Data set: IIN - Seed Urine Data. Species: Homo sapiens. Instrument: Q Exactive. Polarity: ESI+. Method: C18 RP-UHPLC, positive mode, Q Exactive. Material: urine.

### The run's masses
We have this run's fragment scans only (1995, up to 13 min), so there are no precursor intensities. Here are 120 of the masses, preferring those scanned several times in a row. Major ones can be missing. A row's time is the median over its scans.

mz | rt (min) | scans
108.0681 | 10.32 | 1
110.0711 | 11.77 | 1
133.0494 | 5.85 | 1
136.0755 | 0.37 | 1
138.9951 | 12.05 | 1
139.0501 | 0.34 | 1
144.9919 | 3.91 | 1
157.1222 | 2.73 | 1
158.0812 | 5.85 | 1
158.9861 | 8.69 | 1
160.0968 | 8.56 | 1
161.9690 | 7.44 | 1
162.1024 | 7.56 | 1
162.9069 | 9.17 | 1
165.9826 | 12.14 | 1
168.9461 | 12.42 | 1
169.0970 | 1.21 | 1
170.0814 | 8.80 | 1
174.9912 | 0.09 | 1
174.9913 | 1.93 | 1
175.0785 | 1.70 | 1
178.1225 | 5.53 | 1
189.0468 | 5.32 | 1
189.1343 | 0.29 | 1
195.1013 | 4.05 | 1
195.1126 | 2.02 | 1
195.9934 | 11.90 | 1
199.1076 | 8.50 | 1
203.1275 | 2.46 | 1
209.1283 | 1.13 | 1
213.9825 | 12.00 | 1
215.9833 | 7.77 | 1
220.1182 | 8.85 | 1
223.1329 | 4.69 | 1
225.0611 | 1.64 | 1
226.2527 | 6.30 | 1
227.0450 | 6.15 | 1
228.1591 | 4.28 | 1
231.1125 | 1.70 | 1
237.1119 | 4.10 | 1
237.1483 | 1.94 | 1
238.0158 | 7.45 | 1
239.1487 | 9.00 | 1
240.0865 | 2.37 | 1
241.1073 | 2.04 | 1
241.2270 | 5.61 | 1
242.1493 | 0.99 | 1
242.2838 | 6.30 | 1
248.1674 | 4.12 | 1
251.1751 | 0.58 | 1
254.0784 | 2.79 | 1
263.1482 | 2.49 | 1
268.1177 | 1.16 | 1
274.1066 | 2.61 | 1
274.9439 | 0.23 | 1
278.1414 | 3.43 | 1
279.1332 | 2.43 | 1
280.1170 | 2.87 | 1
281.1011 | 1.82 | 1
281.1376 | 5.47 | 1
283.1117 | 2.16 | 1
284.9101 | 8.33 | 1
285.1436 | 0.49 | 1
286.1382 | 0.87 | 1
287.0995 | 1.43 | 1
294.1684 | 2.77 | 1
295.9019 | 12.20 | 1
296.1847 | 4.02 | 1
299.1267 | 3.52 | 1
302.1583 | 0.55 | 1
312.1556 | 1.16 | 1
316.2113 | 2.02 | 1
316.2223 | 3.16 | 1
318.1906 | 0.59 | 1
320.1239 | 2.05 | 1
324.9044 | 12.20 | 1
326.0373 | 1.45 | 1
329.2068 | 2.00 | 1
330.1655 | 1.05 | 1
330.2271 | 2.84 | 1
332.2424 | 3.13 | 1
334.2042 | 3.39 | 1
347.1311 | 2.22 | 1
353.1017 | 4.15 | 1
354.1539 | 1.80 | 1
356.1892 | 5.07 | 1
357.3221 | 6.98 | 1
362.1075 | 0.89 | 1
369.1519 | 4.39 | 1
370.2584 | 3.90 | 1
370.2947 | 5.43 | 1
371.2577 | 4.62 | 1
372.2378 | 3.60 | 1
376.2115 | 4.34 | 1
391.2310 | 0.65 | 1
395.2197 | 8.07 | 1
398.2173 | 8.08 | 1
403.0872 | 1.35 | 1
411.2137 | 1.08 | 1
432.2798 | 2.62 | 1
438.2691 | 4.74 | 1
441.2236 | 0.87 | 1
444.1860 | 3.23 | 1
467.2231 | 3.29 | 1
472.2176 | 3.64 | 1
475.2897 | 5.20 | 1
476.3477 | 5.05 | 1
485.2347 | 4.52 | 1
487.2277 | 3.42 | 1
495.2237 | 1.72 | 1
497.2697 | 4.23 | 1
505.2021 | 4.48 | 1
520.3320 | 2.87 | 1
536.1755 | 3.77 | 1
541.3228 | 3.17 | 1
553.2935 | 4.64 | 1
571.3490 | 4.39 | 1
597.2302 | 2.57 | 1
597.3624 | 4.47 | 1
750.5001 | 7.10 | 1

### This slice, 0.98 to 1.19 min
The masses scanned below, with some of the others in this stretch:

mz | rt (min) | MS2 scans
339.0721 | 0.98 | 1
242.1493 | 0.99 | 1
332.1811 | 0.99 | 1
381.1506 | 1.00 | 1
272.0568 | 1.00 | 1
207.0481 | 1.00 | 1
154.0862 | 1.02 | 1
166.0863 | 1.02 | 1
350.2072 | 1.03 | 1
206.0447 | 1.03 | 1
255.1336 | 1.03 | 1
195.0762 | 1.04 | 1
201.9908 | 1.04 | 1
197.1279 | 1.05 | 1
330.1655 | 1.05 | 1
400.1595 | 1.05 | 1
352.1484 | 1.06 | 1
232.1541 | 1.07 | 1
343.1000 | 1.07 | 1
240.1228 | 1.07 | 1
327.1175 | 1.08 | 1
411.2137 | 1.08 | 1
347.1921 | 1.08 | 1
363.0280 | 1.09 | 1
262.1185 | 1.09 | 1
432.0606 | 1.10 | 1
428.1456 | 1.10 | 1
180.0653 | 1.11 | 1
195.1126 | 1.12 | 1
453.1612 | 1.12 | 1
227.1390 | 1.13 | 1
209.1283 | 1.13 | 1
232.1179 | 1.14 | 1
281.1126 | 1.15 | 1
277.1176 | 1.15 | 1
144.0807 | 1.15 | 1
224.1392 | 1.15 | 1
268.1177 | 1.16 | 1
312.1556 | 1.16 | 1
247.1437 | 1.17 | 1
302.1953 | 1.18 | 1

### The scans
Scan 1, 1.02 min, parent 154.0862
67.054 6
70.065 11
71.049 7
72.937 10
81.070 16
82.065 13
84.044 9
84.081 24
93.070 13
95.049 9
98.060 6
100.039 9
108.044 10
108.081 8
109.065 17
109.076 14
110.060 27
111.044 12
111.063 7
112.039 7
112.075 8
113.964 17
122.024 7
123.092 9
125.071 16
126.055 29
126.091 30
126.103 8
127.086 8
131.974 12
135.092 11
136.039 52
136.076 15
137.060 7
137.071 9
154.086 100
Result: Best ion formula, uncertain: C8H12NO2+.
Peaks: 67.054: C5H7+ (loss of C3H5NO2); 70.065: C4H8N+ (loss of C4H4O2); 71.049: C4H7O+ (loss of C4H5NO); 81.070: C6H9+ (loss of C2H3NO2); 82.065: C5H8N+ (loss of C3H4O2); 84.044: C4H6NO+ (loss of C4H6O); 84.081: C5H10N+ (loss of C3H2O2); 93.070: C7H9+ (loss of CH3NO2); 95.049: C6H7O+ (loss of C2H5NO); 98.060: C5H8NO+ (loss of C3H4O); 100.039: C4H6NO2+ (loss of C4H6); 108.044: C6H6NO+ (loss of C2H6O); 108.081: C7H10N+ (loss of CH2O2); 109.065: C7H9O+ (loss of CH3NO); 110.060: C6H8NO+ (loss of C2H4O); 111.044: C6H7O2+ (loss of C2H5N); 112.039: C5H6NO2+ (loss of C3H6); 112.075: C6H10NO+ (loss of C2H2O); 126.055: C6H8NO2+ (loss of C2H4); 126.091: C7H12NO+ (loss of CO); 136.076: C8H10NO+ (loss of H2O); 137.060: C8H9O2+ (loss of NH3); 154.086: C8H12NO2+ (precursor)

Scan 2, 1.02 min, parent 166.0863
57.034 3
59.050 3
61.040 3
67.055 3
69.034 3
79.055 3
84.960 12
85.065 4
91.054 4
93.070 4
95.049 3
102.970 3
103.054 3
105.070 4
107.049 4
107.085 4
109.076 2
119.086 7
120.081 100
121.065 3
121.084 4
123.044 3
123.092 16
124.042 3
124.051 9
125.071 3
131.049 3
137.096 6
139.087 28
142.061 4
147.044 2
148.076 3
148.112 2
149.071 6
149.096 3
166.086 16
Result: Ion formula C9H12NO2+; adduct and structure open.
Chance of each structure: Cinnamic acid, O=C(O)C=Cc1ccccc1 as [M+NH4]+ 26%; Phenylalanine, NC(Cc1ccccc1)C(=O)O as [M+H]+ 3%; other 71%
Peaks: 91.054: C7H7+ (loss of C2H5NO2); 107.049: C7H7O+ (loss of C2H5NO); 120.081: C8H10N+ (loss of CH2O2); 166.086: C9H12NO2+ (precursor)

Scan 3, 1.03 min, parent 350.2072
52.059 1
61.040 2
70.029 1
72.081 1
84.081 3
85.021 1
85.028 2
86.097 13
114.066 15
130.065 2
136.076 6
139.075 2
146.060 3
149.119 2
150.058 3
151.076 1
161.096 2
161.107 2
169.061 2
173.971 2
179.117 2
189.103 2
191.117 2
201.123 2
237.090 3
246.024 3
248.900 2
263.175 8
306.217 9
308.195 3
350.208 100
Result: Best ion formula, uncertain: C18H28N3O4+.
Peaks: 70.029: C3H4NO+; 72.081: C4H10N+; 84.081: C5H10N+; 85.028: C4H5O2+; 86.097: C5H12N+; 114.066: C4H8N3O+; 130.065: C9H8N+; 136.076: C8H10NO+; 139.075: C8H11O2+; 146.060: C9H8NO+; 149.119: C10H15N+•; 151.076: C9H11O2+; 161.096: C11H13O+; 161.107: C10H13N2+; 169.061: C7H9N2O3+; 179.117: C10H15N2O+; 201.123: C9H17N2O3+; 263.175: C15H23N2O2+ (loss of C3H5NO2); 306.217: C17H28N3O2+ (loss of CO2); 308.195: C16H26N3O3+ (loss of C2H2O); 350.208: C18H28N3O4+ (precursor)

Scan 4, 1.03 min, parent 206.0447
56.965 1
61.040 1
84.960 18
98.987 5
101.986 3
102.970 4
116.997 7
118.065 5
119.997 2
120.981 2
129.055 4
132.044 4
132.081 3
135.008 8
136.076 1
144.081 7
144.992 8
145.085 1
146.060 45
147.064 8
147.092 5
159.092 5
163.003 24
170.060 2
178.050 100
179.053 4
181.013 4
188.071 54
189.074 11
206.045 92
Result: Ion C10H8NO4+, likely [M+H]+ of C10H7NO4; structure open.
Chance of each structure for C10H7NO4 [M+H]+: xanthurenic acid, O=C(O)c1cc(O)c2cccc(O)c2n1 22%; 6-hydroxykynurenic acid, O=C(O)c1cc(=O)c2cc(O)ccc2[nH]1 4%; other 74%
Peaks: 118.065: C8H8N+ (loss of C2O4); 178.050: C9H8NO3+ (loss of CO); 206.045: C10H8NO4+ (precursor)

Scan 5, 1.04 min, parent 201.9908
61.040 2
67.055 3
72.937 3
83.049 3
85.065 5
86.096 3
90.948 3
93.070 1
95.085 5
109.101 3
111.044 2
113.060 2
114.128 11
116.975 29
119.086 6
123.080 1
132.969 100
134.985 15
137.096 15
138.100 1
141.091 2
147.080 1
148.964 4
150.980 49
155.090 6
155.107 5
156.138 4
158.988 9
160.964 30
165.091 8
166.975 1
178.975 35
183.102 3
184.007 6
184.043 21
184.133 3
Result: Likely inorganic or metal-containing ion.

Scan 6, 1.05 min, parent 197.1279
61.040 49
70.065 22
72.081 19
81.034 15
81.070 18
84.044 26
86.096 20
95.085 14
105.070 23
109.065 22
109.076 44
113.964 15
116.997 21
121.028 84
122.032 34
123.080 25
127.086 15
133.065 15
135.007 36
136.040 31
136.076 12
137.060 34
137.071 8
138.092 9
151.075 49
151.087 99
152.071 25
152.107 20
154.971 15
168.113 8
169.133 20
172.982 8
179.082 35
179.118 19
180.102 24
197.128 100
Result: Ion C10H17N2O2+, likely [M+H]+ of C10H16N2O2; structure open.
Peaks: 70.065: C4H8N+; 72.081: C4H10N+; 81.034: C5H5O+; 81.070: C6H9+; 84.044: C4H6NO+; 86.096: C5H12N+; 95.085: C7H11+; 105.070: C8H9+ (loss of C2H8N2O2); 109.065: C7H9O+ (loss of C3H8N2O); 109.076: C6H9N2+ (loss of C4H8O2); 123.080: C8H11O+ (loss of C2H6N2O); 127.086: C6H11N2O+ (loss of C4H6O); 133.065: C9H9O+; 136.076: C8H10NO+ (loss of C2H7NO); 137.060: C8H9O2+ (loss of C2H8N2); 137.071: C7H9N2O+ (loss of C3H8O); 138.092: C8H12NO+ (loss of C2H5NO); 151.075: C9H11O2+ (loss of CH6N2); 151.087: C8H11N2O+ (loss of C2H6O); 152.071: C8H10NO2+ (loss of C2H7N); 152.107: C9H14NO+ (loss of CH3NO); 169.133: C9H17N2O+ (loss of CO); 179.118: C10H15N2O+ (loss of H2O); 180.102: C10H14NO2+ (loss of NH3); 197.128: C10H17N2O2+ (precursor)

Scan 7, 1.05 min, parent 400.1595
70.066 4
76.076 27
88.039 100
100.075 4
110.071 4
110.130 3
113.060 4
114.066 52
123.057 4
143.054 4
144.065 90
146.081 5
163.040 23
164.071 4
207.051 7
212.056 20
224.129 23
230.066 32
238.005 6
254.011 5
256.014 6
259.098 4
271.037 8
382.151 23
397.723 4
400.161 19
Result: Best ion formula, uncertain: C18H26NO9+.
Peaks: 76.076: C3H10NO+; 88.039: C3H6NO2+; 144.065: C6H10NO3+; 146.081: C6H12NO3+; 163.040: C9H7O3+; 164.071: C9H10NO2+; 212.056: C9H10NO5+; 224.129: C12H18NO3+; 230.066: C9H12NO6+; 382.151: C18H24NO8+ (loss of H2O); 400.161: C18H26NO9+ (precursor)

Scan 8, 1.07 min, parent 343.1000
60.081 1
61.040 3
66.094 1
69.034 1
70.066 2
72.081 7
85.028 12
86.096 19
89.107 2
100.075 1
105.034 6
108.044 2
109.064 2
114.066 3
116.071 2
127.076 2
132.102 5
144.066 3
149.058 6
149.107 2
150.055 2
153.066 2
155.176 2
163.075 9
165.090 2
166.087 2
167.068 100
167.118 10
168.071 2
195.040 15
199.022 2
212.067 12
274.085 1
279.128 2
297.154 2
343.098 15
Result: Losses from the precursor: C6H8O6 to 167.068. Low-mass fragments fit 132.102 C6H14NO2+, 86.096 C5H12N+, 85.028 C4H5O2+, 72.081 C4H10N+. Possible markers: 86.096 (leucine or isoleucine immonium).

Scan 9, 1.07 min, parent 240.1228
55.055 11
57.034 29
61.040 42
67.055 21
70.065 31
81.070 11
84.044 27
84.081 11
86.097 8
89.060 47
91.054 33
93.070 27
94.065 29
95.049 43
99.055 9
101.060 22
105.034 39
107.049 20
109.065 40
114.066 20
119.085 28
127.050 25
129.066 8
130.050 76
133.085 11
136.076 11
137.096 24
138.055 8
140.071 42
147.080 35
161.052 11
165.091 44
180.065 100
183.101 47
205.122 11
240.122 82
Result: Ion C12H18NO4+, likely [M+H]+ of C12H17NO4; structure open. Class: Carboxylic acids and derivatives.
Peaks: 55.055: C4H7+; 57.034: C3H5O+; 67.055: C5H7+; 70.065: C4H8N+; 81.070: C6H9+; 84.044: C4H6NO+; 84.081: C5H10N+; 86.097: C5H12N+; 89.060: C4H9O2+; 91.054: C7H7+; 93.070: C7H9+; 94.065: C6H8N+; 95.049: C6H7O+; 101.060: C5H9O2+; 105.034: C7H5O+; 107.049: C7H7O+; 109.065: C7H9O+; 119.085: C9H11+; 130.050: C5H8NO3+; 133.085: C6H13O3+; 136.076: C8H10NO+; 137.096: C9H13O+; 138.055: C7H8NO2+; 140.071: C7H10NO2+; 147.080: C10H11O+ (loss of C2H7NO3); 165.091: C10H13O2+ (loss of C2H5NO2); 180.065: C9H10NO3+ (loss of C3H8O); 183.101: C10H15O3+ (loss of C2H3NO); 240.122: C12H18NO4+ (precursor)

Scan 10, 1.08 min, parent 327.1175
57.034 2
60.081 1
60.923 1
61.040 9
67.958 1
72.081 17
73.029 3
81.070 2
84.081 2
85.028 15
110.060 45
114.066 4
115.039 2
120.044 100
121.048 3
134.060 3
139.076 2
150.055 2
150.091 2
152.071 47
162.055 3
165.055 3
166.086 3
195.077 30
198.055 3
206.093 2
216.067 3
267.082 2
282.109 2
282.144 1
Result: Ion C14H19N2O7+, likely [M+H]+ of C14H18N2O7; structure open.
Peaks: 72.081: C4H10N+; 85.028: C4H5O2+; 110.060: C6H8NO+; 120.044: C7H6NO+; 152.071: C8H10NO2+; 195.077: C9H11N2O3+

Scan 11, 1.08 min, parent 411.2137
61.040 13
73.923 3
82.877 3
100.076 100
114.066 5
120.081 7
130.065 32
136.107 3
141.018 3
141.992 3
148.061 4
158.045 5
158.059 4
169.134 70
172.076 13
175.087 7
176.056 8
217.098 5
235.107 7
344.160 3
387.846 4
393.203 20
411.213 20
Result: Losses from the precursor: H2O to 393.203. Low-mass fragments fit 169.134 C9H17N2O+, 130.065 C9H8N+, 120.081 C8H10N+, 100.076 C5H10NO+. Possible markers: 130.065 (indole methylene). Candidate ion formulas, none certain: C21H27N6O3+ 0.24.

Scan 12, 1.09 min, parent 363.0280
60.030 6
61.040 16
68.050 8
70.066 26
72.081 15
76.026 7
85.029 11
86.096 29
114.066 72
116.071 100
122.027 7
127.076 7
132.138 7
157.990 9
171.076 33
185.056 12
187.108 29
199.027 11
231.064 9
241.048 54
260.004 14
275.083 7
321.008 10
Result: Low-mass fragments fit 132.138 C7H18NO+, 127.076 C7H11O2+, 116.071 C5H10NO2+, 114.066 C4H8N3O+, 86.096 C5H12N+, 85.029 C4H5O2+, 72.081 C4H10N+, 70.066 C4H8N+, 68.050 C4H6N+. Possible markers: 86.096 (leucine or isoleucine immonium), 70.066 (proline immonium).

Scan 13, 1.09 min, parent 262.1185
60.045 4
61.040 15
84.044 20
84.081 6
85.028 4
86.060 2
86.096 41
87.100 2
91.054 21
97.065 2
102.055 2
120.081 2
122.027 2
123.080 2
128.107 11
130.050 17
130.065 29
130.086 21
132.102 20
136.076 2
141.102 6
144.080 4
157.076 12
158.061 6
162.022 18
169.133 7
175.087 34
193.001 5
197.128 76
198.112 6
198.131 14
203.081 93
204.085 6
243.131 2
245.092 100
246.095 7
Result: Ion formula C13H16N3O3+; adduct and structure open.
Peaks: 60.045: C2H6NO+; 84.044: C4H6NO+; 84.081: C5H10N+; 85.028: C4H5O2+; 86.096: C5H12N+; 91.054: C7H7+; 130.050: C5H8NO3+; 130.065: C9H8N+; 130.086: C6H12NO2+; 141.102: C7H13N2O+; 144.080: C10H10N+; 157.076: C10H9N2+; 158.061: C10H8NO+; 175.087: C10H11N2O+ (loss of C3H5NO2); 203.081: C11H11N2O2+ (loss of C2H5NO); 245.092: C13H13N2O3+ (loss of NH3)

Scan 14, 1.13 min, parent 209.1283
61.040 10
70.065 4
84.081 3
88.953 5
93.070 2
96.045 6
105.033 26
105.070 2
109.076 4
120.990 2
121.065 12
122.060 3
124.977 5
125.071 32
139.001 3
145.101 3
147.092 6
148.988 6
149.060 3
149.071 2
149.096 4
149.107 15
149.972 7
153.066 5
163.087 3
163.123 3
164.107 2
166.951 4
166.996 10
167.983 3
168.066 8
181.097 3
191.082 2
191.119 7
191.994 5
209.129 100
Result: Best ion formula, uncertain: C11H17N2O2+.
Peaks: 70.065: C4H8N+; 84.081: C5H10N+; 93.070: C7H9+; 96.045: C5H6NO+; 105.033: C7H5O+; 105.070: C8H9+; 109.076: C6H9N2+; 121.065: C8H9O+ (loss of C3H8N2O); 122.060: C7H8NO+ (loss of C4H9NO); 125.071: C6H9N2O+ (loss of C5H8O); 147.092: C9H11N2+ (loss of C2H6O2); 149.060: C9H9O2+ (loss of C2H8N2); 149.071: C8H9N2O+ (loss of C3H8O); 149.096: C10H13O+ (loss of CH4N2O); 149.107: C9H13N2+ (loss of C2H4O2); 153.066: C7H9N2O2+ (loss of C4H8); 163.087: C9H11N2O+ (loss of C2H6O); 163.123: C10H15N2+ (loss of CH2O2); 164.107: C10H14NO+ (loss of CH3NO); 181.097: C9H13N2O2+ (loss of C2H4); 209.129: C11H17N2O2+ (precursor)

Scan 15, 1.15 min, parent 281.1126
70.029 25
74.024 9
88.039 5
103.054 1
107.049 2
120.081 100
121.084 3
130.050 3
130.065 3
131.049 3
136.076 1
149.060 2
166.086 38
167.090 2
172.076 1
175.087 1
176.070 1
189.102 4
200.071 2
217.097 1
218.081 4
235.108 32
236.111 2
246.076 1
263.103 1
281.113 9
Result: Ion formula C13H17N2O5+; adduct and structure open.
Peaks: 70.029: C3H4NO+; 74.024: C2H4NO2+; 88.039: C3H6NO2+; 120.081: C8H10N+; 166.086: C9H12NO2+; 235.108: C12H15N2O3+ (loss of CH2O2); 281.113: C13H17N2O5+ (precursor)

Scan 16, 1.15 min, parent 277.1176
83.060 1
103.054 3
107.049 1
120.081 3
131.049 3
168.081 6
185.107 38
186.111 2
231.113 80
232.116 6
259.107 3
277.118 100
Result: Ion C14H17N2O4+, likely [M+H]+ of C14H16N2O4; structure open. Class: Carboxylic acids and derivatives.
Chance of each structure for C14H16N2O4 [M+H]+: N#CCCC(NC(Cc1ccccc1)C(=O)O)C(=O)O (in silico) 16%; other 84%
Peaks: 168.081: C12H10N+; 185.107: C12H13N2+ (loss of C2H4O4); 231.113: C13H15N2O2+ (loss of CH2O2); 259.107: C14H15N2O3+ (loss of H2O); 277.118: C14H17N2O4+ (precursor)

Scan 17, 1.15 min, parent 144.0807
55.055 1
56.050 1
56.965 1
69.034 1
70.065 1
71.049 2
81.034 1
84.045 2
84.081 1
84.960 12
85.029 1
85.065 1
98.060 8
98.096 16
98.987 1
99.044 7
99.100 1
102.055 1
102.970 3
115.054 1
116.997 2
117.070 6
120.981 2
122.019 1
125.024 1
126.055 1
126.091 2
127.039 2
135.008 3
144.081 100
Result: Best ion formula, uncertain: C10H10N+.

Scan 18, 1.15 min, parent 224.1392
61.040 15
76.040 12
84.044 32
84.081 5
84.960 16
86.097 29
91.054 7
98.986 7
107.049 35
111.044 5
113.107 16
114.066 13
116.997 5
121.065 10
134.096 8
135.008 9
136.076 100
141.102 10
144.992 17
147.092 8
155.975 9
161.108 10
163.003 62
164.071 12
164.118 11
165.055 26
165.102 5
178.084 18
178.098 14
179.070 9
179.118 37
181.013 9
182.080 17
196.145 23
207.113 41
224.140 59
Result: Best ion formula, uncertain: C11H18N3O2+.
Peaks: 76.040: C2H6NO2+; 84.044: C4H6NO+; 84.081: C5H10N+; 86.097: C5H12N+; 91.054: C7H7+; 107.049: C7H7O+; 111.044: C6H7O2+; 113.107: C6H13N2+; 114.066: C4H8N3O+; 121.065: C8H9O+; 134.096: C9H12N+ (loss of C2H6N2O2); 136.076: C8H10NO+ (loss of C3H8N2O); 141.102: C7H13N2O+ (loss of C4H5NO); 147.092: C9H11N2+ (loss of C2H7NO2); 161.108: C10H13N2+ (loss of CH5NO2); 164.071: C9H10NO2+ (loss of C2H8N2); 164.118: C9H14N3+ (loss of C2H4O2); 165.102: C9H13N2O+ (loss of C2H5NO); 178.098: C9H12N3O+ (loss of C2H6O); 179.118: C10H15N2O+ (loss of CH3NO); 196.145: C10H18N3O+ (loss of CO); 207.113: C11H15N2O2+ (loss of NH3); 224.140: C11H18N3O2+ (precursor)

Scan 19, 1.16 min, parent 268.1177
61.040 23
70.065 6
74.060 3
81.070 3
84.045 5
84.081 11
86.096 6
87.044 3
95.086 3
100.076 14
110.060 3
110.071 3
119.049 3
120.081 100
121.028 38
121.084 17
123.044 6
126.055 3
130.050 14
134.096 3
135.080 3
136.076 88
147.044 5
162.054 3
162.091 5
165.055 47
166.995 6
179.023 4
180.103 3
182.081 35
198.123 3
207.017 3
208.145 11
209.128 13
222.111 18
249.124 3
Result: Tentatively O=C(CCCO)NC(Cc1ccc(O)cc1)C(=O)O or a related isomer (C13H17NO5, [M+H]+). Class: Carboxylic acids and derivatives.
Peaks: 70.065: C4H8N+; 84.045: C4H6NO+; 84.081: C5H10N+; 86.096: C5H12N+; 100.076: C5H10NO+; 120.081: C8H10N+; 121.028: C7H5O2+; 123.044: C7H7O2+; 130.050: C5H8NO3+; 136.076: C8H10NO+; 147.044: C9H7O2+; 162.091: C10H12NO+; 165.055: C9H9O3+; 182.081: C9H12NO3+ (loss of C4H6O2); 222.111: C12H16NO3+ (loss of CH2O2)

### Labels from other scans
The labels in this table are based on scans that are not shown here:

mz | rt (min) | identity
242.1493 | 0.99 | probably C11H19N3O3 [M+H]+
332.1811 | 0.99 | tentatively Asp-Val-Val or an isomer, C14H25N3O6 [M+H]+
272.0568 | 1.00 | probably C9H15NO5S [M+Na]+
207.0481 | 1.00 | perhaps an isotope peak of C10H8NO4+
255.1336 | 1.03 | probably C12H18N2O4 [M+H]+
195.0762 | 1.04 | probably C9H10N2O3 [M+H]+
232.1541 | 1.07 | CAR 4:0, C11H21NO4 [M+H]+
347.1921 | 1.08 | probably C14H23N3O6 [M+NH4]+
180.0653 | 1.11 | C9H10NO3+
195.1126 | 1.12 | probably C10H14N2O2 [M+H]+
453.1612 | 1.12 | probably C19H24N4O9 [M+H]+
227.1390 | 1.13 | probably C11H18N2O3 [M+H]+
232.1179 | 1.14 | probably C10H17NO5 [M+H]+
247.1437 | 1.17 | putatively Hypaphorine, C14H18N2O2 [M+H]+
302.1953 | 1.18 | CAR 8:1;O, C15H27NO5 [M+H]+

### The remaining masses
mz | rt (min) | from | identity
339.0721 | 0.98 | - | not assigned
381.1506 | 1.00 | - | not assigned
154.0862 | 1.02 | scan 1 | tentatively C8H12NO2+
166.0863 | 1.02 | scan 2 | C9H12NO2+
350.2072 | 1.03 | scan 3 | tentatively C18H28N3O4+
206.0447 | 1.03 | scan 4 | probably C10H7NO4 [M+H]+
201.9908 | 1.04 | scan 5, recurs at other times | probably an inorganic or metal-containing ion (perhaps background, or a peak's tail)
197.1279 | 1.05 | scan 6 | probably C10H16N2O2 [M+H]+
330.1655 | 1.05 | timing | probably [M+H]+ of the molecule that gives 347.1921 (C14H23N3O6)
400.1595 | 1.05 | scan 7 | tentatively C18H26NO9+
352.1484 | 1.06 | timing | probably [M+Na]+ of the molecule that gives 347.1921 (C14H23N3O6)
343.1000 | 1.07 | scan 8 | not assigned
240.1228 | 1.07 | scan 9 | probably C12H17NO4 [M+H]+
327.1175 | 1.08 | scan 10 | probably C14H18N2O7 [M+H]+
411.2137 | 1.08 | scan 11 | not assigned
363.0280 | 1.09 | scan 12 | not assigned
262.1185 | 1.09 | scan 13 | C13H16N3O3+
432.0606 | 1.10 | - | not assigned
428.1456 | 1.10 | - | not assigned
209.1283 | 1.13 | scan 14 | tentatively C11H17N2O2+
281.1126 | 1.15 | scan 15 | C13H17N2O5+
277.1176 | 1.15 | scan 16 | probably C14H16N2O4 [M+H]+
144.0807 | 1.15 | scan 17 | tentatively C10H10N+
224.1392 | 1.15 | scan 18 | tentatively C11H18N3O2+
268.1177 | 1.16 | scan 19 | tentatively O=C(CCCO)NC(Cc1ccc(O)cc1)C(=O)O or an isomer, C13H17NO5 [M+H]+
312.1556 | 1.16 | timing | probably [M+H-H2O]+ of the molecule that gives 347.1921 (C14H23N3O6)

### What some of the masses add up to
- At 1.08 min, 4 masses probably come from one molecule, C14H23N3O6: 347.1921 [M+NH4]+, 330.1655 [M+H]+, 352.1484 [M+Na]+ and 312.1556 [M+H-H2O]+.